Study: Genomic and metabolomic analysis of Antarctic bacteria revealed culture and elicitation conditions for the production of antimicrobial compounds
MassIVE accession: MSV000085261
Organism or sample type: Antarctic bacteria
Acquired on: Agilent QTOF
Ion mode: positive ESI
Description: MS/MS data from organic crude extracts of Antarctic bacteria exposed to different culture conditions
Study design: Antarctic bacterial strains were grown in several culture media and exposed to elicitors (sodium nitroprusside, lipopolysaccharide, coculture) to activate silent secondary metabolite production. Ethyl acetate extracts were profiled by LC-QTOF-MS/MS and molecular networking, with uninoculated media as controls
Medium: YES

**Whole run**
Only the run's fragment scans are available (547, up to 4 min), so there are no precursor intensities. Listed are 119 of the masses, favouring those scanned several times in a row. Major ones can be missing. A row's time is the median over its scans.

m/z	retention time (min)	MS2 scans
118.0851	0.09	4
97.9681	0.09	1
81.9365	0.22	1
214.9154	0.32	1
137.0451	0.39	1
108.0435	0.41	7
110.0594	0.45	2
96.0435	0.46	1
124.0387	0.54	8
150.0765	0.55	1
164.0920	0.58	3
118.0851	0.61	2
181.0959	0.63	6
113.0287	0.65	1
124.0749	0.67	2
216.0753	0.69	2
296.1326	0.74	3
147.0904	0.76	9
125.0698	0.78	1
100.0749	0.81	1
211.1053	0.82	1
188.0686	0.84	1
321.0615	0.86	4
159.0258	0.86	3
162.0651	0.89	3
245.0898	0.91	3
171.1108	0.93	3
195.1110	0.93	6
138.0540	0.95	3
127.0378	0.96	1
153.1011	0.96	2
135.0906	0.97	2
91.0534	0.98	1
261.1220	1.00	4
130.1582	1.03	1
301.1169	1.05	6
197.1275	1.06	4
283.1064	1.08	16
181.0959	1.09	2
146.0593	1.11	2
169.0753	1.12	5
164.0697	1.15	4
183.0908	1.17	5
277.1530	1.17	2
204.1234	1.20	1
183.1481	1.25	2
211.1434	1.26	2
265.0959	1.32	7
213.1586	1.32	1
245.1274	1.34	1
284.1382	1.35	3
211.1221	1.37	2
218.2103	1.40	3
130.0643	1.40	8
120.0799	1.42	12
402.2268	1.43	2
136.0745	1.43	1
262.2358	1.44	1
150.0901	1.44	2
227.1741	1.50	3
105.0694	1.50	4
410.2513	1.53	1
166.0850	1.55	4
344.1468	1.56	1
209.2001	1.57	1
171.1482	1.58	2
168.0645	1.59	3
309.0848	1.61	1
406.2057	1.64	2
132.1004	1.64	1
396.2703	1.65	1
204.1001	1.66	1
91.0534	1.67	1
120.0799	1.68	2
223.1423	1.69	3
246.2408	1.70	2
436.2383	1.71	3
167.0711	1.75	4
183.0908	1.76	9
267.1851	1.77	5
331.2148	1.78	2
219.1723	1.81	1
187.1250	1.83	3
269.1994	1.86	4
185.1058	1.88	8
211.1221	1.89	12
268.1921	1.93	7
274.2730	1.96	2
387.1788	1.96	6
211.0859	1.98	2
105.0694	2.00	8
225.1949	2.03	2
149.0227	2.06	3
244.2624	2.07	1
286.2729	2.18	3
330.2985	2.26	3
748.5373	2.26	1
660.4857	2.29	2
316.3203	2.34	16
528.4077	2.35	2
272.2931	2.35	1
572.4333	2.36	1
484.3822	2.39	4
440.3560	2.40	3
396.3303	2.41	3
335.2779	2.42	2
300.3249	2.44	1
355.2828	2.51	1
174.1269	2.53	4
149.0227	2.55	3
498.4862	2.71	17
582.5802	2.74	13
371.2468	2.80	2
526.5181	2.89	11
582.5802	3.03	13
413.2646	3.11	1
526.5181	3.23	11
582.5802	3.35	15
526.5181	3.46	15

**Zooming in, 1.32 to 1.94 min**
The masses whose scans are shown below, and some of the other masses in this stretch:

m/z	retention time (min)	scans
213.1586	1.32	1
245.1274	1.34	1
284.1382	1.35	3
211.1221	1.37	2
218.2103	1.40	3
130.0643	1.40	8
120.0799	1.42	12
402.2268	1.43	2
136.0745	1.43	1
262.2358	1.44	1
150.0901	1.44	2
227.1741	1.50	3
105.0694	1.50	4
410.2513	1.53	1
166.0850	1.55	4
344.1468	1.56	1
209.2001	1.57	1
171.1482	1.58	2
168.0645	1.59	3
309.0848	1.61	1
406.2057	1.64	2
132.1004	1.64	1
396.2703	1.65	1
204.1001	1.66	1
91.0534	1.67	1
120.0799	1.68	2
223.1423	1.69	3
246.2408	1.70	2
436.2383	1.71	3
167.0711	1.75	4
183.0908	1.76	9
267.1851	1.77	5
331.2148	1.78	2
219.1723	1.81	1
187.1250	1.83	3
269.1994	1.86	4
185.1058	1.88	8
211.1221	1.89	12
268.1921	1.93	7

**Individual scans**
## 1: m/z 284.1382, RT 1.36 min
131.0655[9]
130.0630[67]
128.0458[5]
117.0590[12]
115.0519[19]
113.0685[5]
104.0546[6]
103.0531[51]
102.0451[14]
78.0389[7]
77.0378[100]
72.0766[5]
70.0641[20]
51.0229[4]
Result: [M+H]+ of C16H17N3O2; probably cyclo(L-Trp-L-Pro), O=C1NC(Cc2c[nH]c3ccccc23)C(=O)N2CCCC12 or a near isomer. Confidence 0.81.
Peaks: 128.0458 C4H6N3O2+ | 103.0531 C8H7+ | 77.0378 C6H5+ | 70.0641 C4H8N+ | 51.0229 C4H3+

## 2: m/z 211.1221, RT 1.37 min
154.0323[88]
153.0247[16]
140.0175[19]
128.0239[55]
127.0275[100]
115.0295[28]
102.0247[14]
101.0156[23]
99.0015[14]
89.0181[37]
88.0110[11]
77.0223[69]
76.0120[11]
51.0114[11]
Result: The ion is C14H15N2+. This scan alone may not settle the call. Much of the strong signal is not assigned to this ion.

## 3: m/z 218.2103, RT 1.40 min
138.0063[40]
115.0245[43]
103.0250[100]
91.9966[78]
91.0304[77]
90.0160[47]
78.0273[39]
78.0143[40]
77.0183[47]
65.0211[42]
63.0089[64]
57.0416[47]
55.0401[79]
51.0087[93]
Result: Best ion formula, uncertain: C12H28NO2+. This scan alone may not settle the call. Much of the strong signal is not assigned to this ion.

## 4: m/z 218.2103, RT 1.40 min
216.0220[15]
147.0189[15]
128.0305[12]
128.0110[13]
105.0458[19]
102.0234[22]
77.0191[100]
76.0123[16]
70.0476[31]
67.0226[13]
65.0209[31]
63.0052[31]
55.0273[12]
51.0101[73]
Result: Best ion formula, uncertain: C12H28NO2+. This scan alone may not settle the call. Much of the strong signal is not assigned to this ion.

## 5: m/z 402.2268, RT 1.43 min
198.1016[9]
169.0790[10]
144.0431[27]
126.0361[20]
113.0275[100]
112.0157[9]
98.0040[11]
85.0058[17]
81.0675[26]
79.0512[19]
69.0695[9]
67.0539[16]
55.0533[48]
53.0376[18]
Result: Small ions: 69.0695 C5H9+, 55.0533 C4H7+.

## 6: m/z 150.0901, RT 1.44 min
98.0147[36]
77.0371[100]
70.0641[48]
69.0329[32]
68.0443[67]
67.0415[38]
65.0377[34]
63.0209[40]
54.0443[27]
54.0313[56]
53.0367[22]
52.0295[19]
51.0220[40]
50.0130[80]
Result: Best ion formula, uncertain: C9H12NO+.

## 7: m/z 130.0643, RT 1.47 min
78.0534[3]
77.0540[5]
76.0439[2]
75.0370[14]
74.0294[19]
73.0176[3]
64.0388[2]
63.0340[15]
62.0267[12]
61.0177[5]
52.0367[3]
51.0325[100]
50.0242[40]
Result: The ion is C9H8N+. This scan alone may not settle the call. Much of the strong signal is not assigned to this ion.

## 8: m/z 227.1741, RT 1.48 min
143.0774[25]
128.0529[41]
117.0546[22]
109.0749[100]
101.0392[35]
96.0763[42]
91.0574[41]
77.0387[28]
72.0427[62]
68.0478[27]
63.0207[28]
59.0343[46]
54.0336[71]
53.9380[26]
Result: Best ion formula, uncertain: C12H23N2O2+. This scan alone may not settle the call. Confidence 0.71.
Peaks: 109.0749 C6H9N2+ | 101.0392 C8H5+ | 77.0387 C6H5+ | 72.0427 C3H6NO+ | 68.0478 C4H6N+ | 54.0336 C3H4N+

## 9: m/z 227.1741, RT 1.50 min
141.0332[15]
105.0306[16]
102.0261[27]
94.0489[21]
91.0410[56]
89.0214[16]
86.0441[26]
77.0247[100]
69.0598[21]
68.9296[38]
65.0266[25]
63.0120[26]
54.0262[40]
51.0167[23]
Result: Best ion formula, uncertain: C12H23N2O2+. This scan alone may not settle the call. Much of the strong signal is not assigned to this ion.

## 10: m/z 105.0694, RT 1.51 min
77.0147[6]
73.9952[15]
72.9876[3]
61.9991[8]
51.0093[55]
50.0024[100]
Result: Best ion formula, uncertain: C8H9+. Much of the strong signal is not assigned to this ion.

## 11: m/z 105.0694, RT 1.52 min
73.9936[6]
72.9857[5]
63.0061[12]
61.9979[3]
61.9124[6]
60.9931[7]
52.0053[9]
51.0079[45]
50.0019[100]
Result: Best ion formula, uncertain: C8H9+. Much of the strong signal is not assigned to this ion.

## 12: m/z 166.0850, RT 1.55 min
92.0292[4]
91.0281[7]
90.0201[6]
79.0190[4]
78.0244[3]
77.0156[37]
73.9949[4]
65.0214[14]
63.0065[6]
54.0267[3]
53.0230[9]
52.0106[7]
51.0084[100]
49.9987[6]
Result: The ion is C9H12NO2+. Much of the strong signal is not assigned to this ion.

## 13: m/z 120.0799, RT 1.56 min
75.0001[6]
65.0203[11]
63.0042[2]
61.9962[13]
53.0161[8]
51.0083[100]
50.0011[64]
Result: The ion is C8H10N+. This scan alone may not settle the call. Much of the strong signal is not assigned to this ion.

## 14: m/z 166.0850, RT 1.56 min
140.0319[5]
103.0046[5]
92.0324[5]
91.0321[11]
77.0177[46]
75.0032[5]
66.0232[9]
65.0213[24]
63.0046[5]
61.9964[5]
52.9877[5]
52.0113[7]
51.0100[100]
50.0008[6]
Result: Likely formula C9H11NO2 ([M+H]+, ion C9H12NO2+). Confidence 0.89.
Peaks: 50.0008 C3N+
Ranked candidates for C9H11NO2 [M+H]+: 4-(Dimethylamino)benzoic acid, CN(C)c1ccc(C(=O)O)cc1, p=17% | Phenylalanine, NC(Cc1ccccc1)C(=O)O, p=11% | Methyl 2-(methylamino)benzoate, CNc1ccccc1C(=O)OC, p=3% | something else, p=69%

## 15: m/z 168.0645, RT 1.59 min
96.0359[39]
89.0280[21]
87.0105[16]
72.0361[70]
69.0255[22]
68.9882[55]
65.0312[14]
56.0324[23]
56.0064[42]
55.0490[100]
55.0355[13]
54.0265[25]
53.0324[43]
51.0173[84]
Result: Best ion formula, uncertain: C8H10NO3+. Much of the strong signal is not assigned to this ion.

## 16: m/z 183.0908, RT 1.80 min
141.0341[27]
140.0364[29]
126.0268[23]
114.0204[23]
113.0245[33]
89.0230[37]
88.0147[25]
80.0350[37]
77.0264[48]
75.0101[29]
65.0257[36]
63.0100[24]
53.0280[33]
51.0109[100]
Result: Likely formula C12H10N2 ([M+H]+, ion C12H11N2+). This scan alone may not settle the call. Confidence 0.90.
Ranked candidates for C12H10N2 [M+H]+: Azobenzene, c1ccc(N=Nc2ccccc2)cc1, p=14% | 9H-carbazol-3-amine, Nc1ccc2[nH]c3ccccc3c2c1, p=6% | 5,10-dihydrophenazine, c1ccc2c(c1)Nc1ccccc1N2, p=5% | something else, p=75%

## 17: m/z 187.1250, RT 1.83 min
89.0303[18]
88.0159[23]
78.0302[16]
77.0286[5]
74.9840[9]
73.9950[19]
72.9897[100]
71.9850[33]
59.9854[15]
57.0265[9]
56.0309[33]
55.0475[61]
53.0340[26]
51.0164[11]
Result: Best ion formula, uncertain: C9H19N2S+. This scan alone may not settle the call. Much of the strong signal is not assigned to this ion.

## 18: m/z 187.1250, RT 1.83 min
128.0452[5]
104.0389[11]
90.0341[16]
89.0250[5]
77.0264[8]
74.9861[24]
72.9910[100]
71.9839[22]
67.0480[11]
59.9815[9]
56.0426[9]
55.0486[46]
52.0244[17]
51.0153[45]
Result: Best ion formula, uncertain: C9H19N2S+. This scan alone may not settle the call. Much of the strong signal is not assigned to this ion.

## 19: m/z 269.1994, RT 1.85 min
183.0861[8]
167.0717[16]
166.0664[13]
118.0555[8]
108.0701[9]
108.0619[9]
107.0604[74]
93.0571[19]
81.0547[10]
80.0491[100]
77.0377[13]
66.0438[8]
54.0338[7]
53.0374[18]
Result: Likely 6PPD, CC(C)CC(C)Nc1ccc(Nc2ccccc2)cc1 (C18H24N2, [M+H]+). Confidence 0.88. Likely class: Organonitrogen compounds.
Peaks: 107.0604 C6H7N2+ | 80.0491 C5H6N+ | 77.0377 C6H5+ phenyl | 54.0338 C3H4N+ | 53.0374 C4H5+
Ranked candidates for C18H24N2 [M+H]+: 6PPD, CC(C)CC(C)Nc1ccc(Nc2ccccc2)cc1, p=88% | 4-N-hexan-2-yl-1-N-phenylbenzene-1,4-diamine, CCCCC(C)Nc1ccc(Nc2ccccc2)cc1, p=4% | something else, p=8%

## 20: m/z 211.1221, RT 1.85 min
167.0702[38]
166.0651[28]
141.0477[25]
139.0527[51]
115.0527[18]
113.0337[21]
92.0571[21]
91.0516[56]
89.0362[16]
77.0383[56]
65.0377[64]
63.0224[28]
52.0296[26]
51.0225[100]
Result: Likely formula C14H14N2 ([M+H]+, ion C14H15N2+). Confidence 0.87.
Peaks: 166.0651 C12H8N+ (C2H7N lost) | 139.0527 C11H7+ (C3H8N2 lost) | 115.0527 C9H7+ (C5H8N2 lost) | 77.0383 C6H5+ | 65.0377 C5H5+ | 63.0224 C5H3+ | 51.0225 C4H3+
Ranked candidates for C14H14N2 [M+H]+: N,N-diphenylaziridin-1-amine, c1ccc(N(c2ccccc2)N2CC2)cc1, p=7% | 2-ethenyl-1,1-diphenylhydrazine, C=CNN(c1ccccc1)c1ccccc1, p=5% | something else, p=88%

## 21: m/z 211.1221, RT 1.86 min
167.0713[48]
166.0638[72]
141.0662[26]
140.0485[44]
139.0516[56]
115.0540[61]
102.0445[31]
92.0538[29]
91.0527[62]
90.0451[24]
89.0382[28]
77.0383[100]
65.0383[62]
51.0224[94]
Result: Likely formula C14H14N2 ([M+H]+, ion C14H15N2+). Confidence 0.88.
Peaks: 166.0638 C12H8N+ (C2H7N lost) | 140.0485 C10H6N+ (C4H9N lost) | 115.0540 C9H7+ (C5H8N2 lost) | 91.0527 C7H7+ | 89.0382 C7H5+ | 77.0383 C6H5+ | 65.0383 C5H5+ | 51.0224 C4H3+
Ranked candidates for C14H14N2 [M+H]+: N,N-diphenylaziridin-1-amine, c1ccc(N(c2ccccc2)N2CC2)cc1, p=7% | 2-ethenyl-1,1-diphenylhydrazine, C=CNN(c1ccccc1)c1ccccc1, p=5% | something else, p=88%

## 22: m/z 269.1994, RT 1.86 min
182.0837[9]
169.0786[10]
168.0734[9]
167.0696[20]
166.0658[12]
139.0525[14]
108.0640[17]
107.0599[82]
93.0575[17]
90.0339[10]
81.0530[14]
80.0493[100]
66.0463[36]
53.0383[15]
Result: Likely 6PPD, CC(C)CC(C)Nc1ccc(Nc2ccccc2)cc1 (C18H24N2, [M+H]+). Confidence 0.88. Likely class: Organonitrogen compounds.
Peaks: 139.0525 C11H7+ | 107.0599 C6H7N2+ | 90.0339 C6H4N+ | 80.0493 C5H6N+ | 53.0383 C4H5+
Ranked candidates for C18H24N2 [M+H]+: 6PPD, CC(C)CC(C)Nc1ccc(Nc2ccccc2)cc1, p=88% | 4-N-hexan-2-yl-1-N-phenylbenzene-1,4-diamine, CCCCC(C)Nc1ccc(Nc2ccccc2)cc1, p=4% | something else, p=8%

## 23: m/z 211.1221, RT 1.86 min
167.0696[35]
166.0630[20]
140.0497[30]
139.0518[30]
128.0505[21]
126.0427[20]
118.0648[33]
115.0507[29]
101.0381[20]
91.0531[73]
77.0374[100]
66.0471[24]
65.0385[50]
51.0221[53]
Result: Likely formula C14H14N2 ([M+H]+, ion C14H15N2+). Confidence 0.87.
Peaks: 166.0630 C12H8N+ (C2H7N lost) | 140.0497 C10H6N+ (C4H9N lost) | 128.0505 C9H6N+ (C5H9N lost) | 118.0648 C8H8N+ (C6H7N lost) | 101.0381 C8H5+ | 91.0531 C7H7+ | 77.0374 C6H5+ | 65.0385 C5H5+ | 51.0221 C4H3+
Ranked candidates for C14H14N2 [M+H]+: N,N-diphenylaziridin-1-amine, c1ccc(N(c2ccccc2)N2CC2)cc1, p=7% | 2-ethenyl-1,1-diphenylhydrazine, C=CNN(c1ccccc1)c1ccccc1, p=5% | something else, p=88%

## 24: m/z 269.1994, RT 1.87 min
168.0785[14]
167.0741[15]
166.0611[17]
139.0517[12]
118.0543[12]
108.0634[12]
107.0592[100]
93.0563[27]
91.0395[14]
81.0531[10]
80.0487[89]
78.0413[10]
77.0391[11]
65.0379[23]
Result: Likely 6PPD, CC(C)CC(C)Nc1ccc(Nc2ccccc2)cc1 (C18H24N2, [M+H]+). Confidence 0.87.
Peaks: 168.0785 C12H10N+ | 107.0592 C6H7N2+ | 80.0487 C5H6N+ | 77.0391 C6H5+ phenyl | 65.0379 C5H5+
Ranked candidates for C18H24N2 [M+H]+: 6PPD, CC(C)CC(C)Nc1ccc(Nc2ccccc2)cc1, p=87% | 4-N-hexan-2-yl-1-N-phenylbenzene-1,4-diamine, CCCCC(C)Nc1ccc(Nc2ccccc2)cc1, p=4% | something else, p=9%

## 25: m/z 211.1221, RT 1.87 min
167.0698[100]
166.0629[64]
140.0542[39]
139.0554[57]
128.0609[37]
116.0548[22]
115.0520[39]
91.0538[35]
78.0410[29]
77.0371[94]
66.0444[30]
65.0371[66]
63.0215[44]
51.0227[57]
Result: Likely formula C14H14N2 ([M+H]+, ion C14H15N2+). Confidence 0.87.
Peaks: 166.0629 C12H8N+ (C2H7N lost) | 139.0554 C11H7+ (C3H8N2 lost) | 91.0538 C7H7+ | 77.0371 C6H5+ | 65.0371 C5H5+ | 63.0215 C5H3+ | 51.0227 C4H3+
Ranked candidates for C14H14N2 [M+H]+: N,N-diphenylaziridin-1-amine, c1ccc(N(c2ccccc2)N2CC2)cc1, p=7% | 2-ethenyl-1,1-diphenylhydrazine, C=CNN(c1ccccc1)c1ccccc1, p=5% | something else, p=88%

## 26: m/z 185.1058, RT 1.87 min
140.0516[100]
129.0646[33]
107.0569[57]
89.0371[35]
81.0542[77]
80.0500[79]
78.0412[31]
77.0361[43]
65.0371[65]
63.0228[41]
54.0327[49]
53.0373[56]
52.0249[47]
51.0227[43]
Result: Likely formula C12H12N2 ([M+H]+, ion C12H13N2+). Much of the strong signal is not assigned to this ion.

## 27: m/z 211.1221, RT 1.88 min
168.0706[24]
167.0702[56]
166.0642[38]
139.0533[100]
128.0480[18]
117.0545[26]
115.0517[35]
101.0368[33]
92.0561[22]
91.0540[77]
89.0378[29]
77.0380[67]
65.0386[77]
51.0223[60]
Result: Likely formula C14H14N2 ([M+H]+, ion C14H15N2+). Confidence 0.87.
Peaks: 166.0642 C12H8N+ (C2H7N lost) | 139.0533 C11H7+ (C3H8N2 lost) | 128.0480 C9H6N+ (C5H9N lost) | 101.0368 C8H5+ | 91.0540 C7H7+ | 89.0378 C7H5+ | 77.0380 C6H5+ | 65.0386 C5H5+ | 51.0223 C4H3+
Ranked candidates for C14H14N2 [M+H]+: N,N-diphenylaziridin-1-amine, c1ccc(N(c2ccccc2)N2CC2)cc1, p=7% | 2-ethenyl-1,1-diphenylhydrazine, C=CNN(c1ccccc1)c1ccccc1, p=5% | something else, p=88%

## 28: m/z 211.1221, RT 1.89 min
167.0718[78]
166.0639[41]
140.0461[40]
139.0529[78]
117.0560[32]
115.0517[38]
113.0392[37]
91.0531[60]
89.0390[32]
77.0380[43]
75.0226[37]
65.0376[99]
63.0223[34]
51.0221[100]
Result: Likely formula C14H14N2 ([M+H]+, ion C14H15N2+). Confidence 0.88.
Peaks: 166.0639 C12H8N+ (C2H7N lost) | 139.0529 C11H7+ (C3H8N2 lost) | 113.0392 C9H5+ (C5H10N2 lost) | 91.0531 C7H7+ | 89.0390 C7H5+ | 77.0380 C6H5+ | 65.0376 C5H5+ | 63.0223 C5H3+ | 51.0221 C4H3+
Ranked candidates for C14H14N2 [M+H]+: N,N-diphenylaziridin-1-amine, c1ccc(N(c2ccccc2)N2CC2)cc1, p=7% | 2-ethenyl-1,1-diphenylhydrazine, C=CNN(c1ccccc1)c1ccccc1, p=5% | something else, p=88%

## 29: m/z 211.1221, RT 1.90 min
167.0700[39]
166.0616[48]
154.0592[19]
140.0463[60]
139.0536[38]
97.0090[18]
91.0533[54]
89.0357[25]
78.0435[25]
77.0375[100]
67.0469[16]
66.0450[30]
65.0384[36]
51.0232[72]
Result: Likely formula C14H14N2 ([M+H]+, ion C14H15N2+). This scan alone may not settle the call. Confidence 0.79.
Peaks: 139.0536 C11H7+ (C3H8N2 lost) | 91.0533 C7H7+ | 77.0375 C6H5+ | 65.0384 C5H5+ | 51.0232 C4H3+

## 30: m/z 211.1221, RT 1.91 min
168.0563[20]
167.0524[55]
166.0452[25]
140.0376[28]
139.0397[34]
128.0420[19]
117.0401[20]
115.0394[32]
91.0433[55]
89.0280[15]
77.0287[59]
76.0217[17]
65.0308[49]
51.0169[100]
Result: Best ion formula, uncertain: C14H15N2+. This scan alone may not settle the call. Much of the strong signal is not assigned to this ion.

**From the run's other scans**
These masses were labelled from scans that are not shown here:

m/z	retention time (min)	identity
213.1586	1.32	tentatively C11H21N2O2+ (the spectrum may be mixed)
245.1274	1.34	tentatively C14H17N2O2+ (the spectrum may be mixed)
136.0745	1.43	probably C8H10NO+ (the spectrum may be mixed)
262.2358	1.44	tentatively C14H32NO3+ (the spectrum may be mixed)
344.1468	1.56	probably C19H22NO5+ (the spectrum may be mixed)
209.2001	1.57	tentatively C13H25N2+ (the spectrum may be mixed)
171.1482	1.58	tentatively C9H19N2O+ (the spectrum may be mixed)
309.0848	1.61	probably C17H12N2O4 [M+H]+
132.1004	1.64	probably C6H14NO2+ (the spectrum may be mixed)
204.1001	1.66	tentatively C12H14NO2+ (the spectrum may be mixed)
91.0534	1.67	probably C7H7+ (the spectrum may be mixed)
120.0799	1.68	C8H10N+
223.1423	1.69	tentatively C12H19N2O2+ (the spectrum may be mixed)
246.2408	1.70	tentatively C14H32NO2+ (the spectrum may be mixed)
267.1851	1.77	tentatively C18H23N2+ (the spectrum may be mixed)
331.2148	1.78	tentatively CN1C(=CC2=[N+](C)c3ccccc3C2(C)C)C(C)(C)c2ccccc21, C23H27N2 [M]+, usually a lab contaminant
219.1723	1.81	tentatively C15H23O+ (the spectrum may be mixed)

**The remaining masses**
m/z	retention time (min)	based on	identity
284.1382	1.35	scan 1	likely cyclo(L-Trp-L-Pro) or an isomer, C16H17N3O2 [M+H]+
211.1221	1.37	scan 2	probably C14H15N2+ (the spectrum may be mixed)
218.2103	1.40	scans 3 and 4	tentatively C12H28NO2+ (the spectrum may be mixed)
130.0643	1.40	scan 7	probably C9H8N+ (the spectrum may be mixed)
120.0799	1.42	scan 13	probably C8H10N+ (the spectrum may be mixed)
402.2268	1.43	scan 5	no label
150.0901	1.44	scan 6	tentatively C9H12NO+
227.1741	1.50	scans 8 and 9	tentatively C12H23N2O2+
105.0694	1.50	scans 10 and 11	tentatively C8H9+ (the spectrum may be mixed)
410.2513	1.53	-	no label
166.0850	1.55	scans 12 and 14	probably C9H11NO2 [M+H]+
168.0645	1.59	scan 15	tentatively C8H10NO3+ (the spectrum may be mixed)
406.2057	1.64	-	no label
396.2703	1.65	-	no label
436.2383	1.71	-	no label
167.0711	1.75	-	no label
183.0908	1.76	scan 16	probably C12H10N2 [M+H]+
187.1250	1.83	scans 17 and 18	tentatively C9H19N2S+ (the spectrum may be mixed)
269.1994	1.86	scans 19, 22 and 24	likely 6PPD, C18H24N2 [M+H]+, usually a lab contaminant
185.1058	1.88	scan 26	probably C12H12N2 [M+H]+ (the spectrum may be mixed)
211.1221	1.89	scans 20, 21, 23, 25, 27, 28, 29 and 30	probably C14H14N2 [M+H]+
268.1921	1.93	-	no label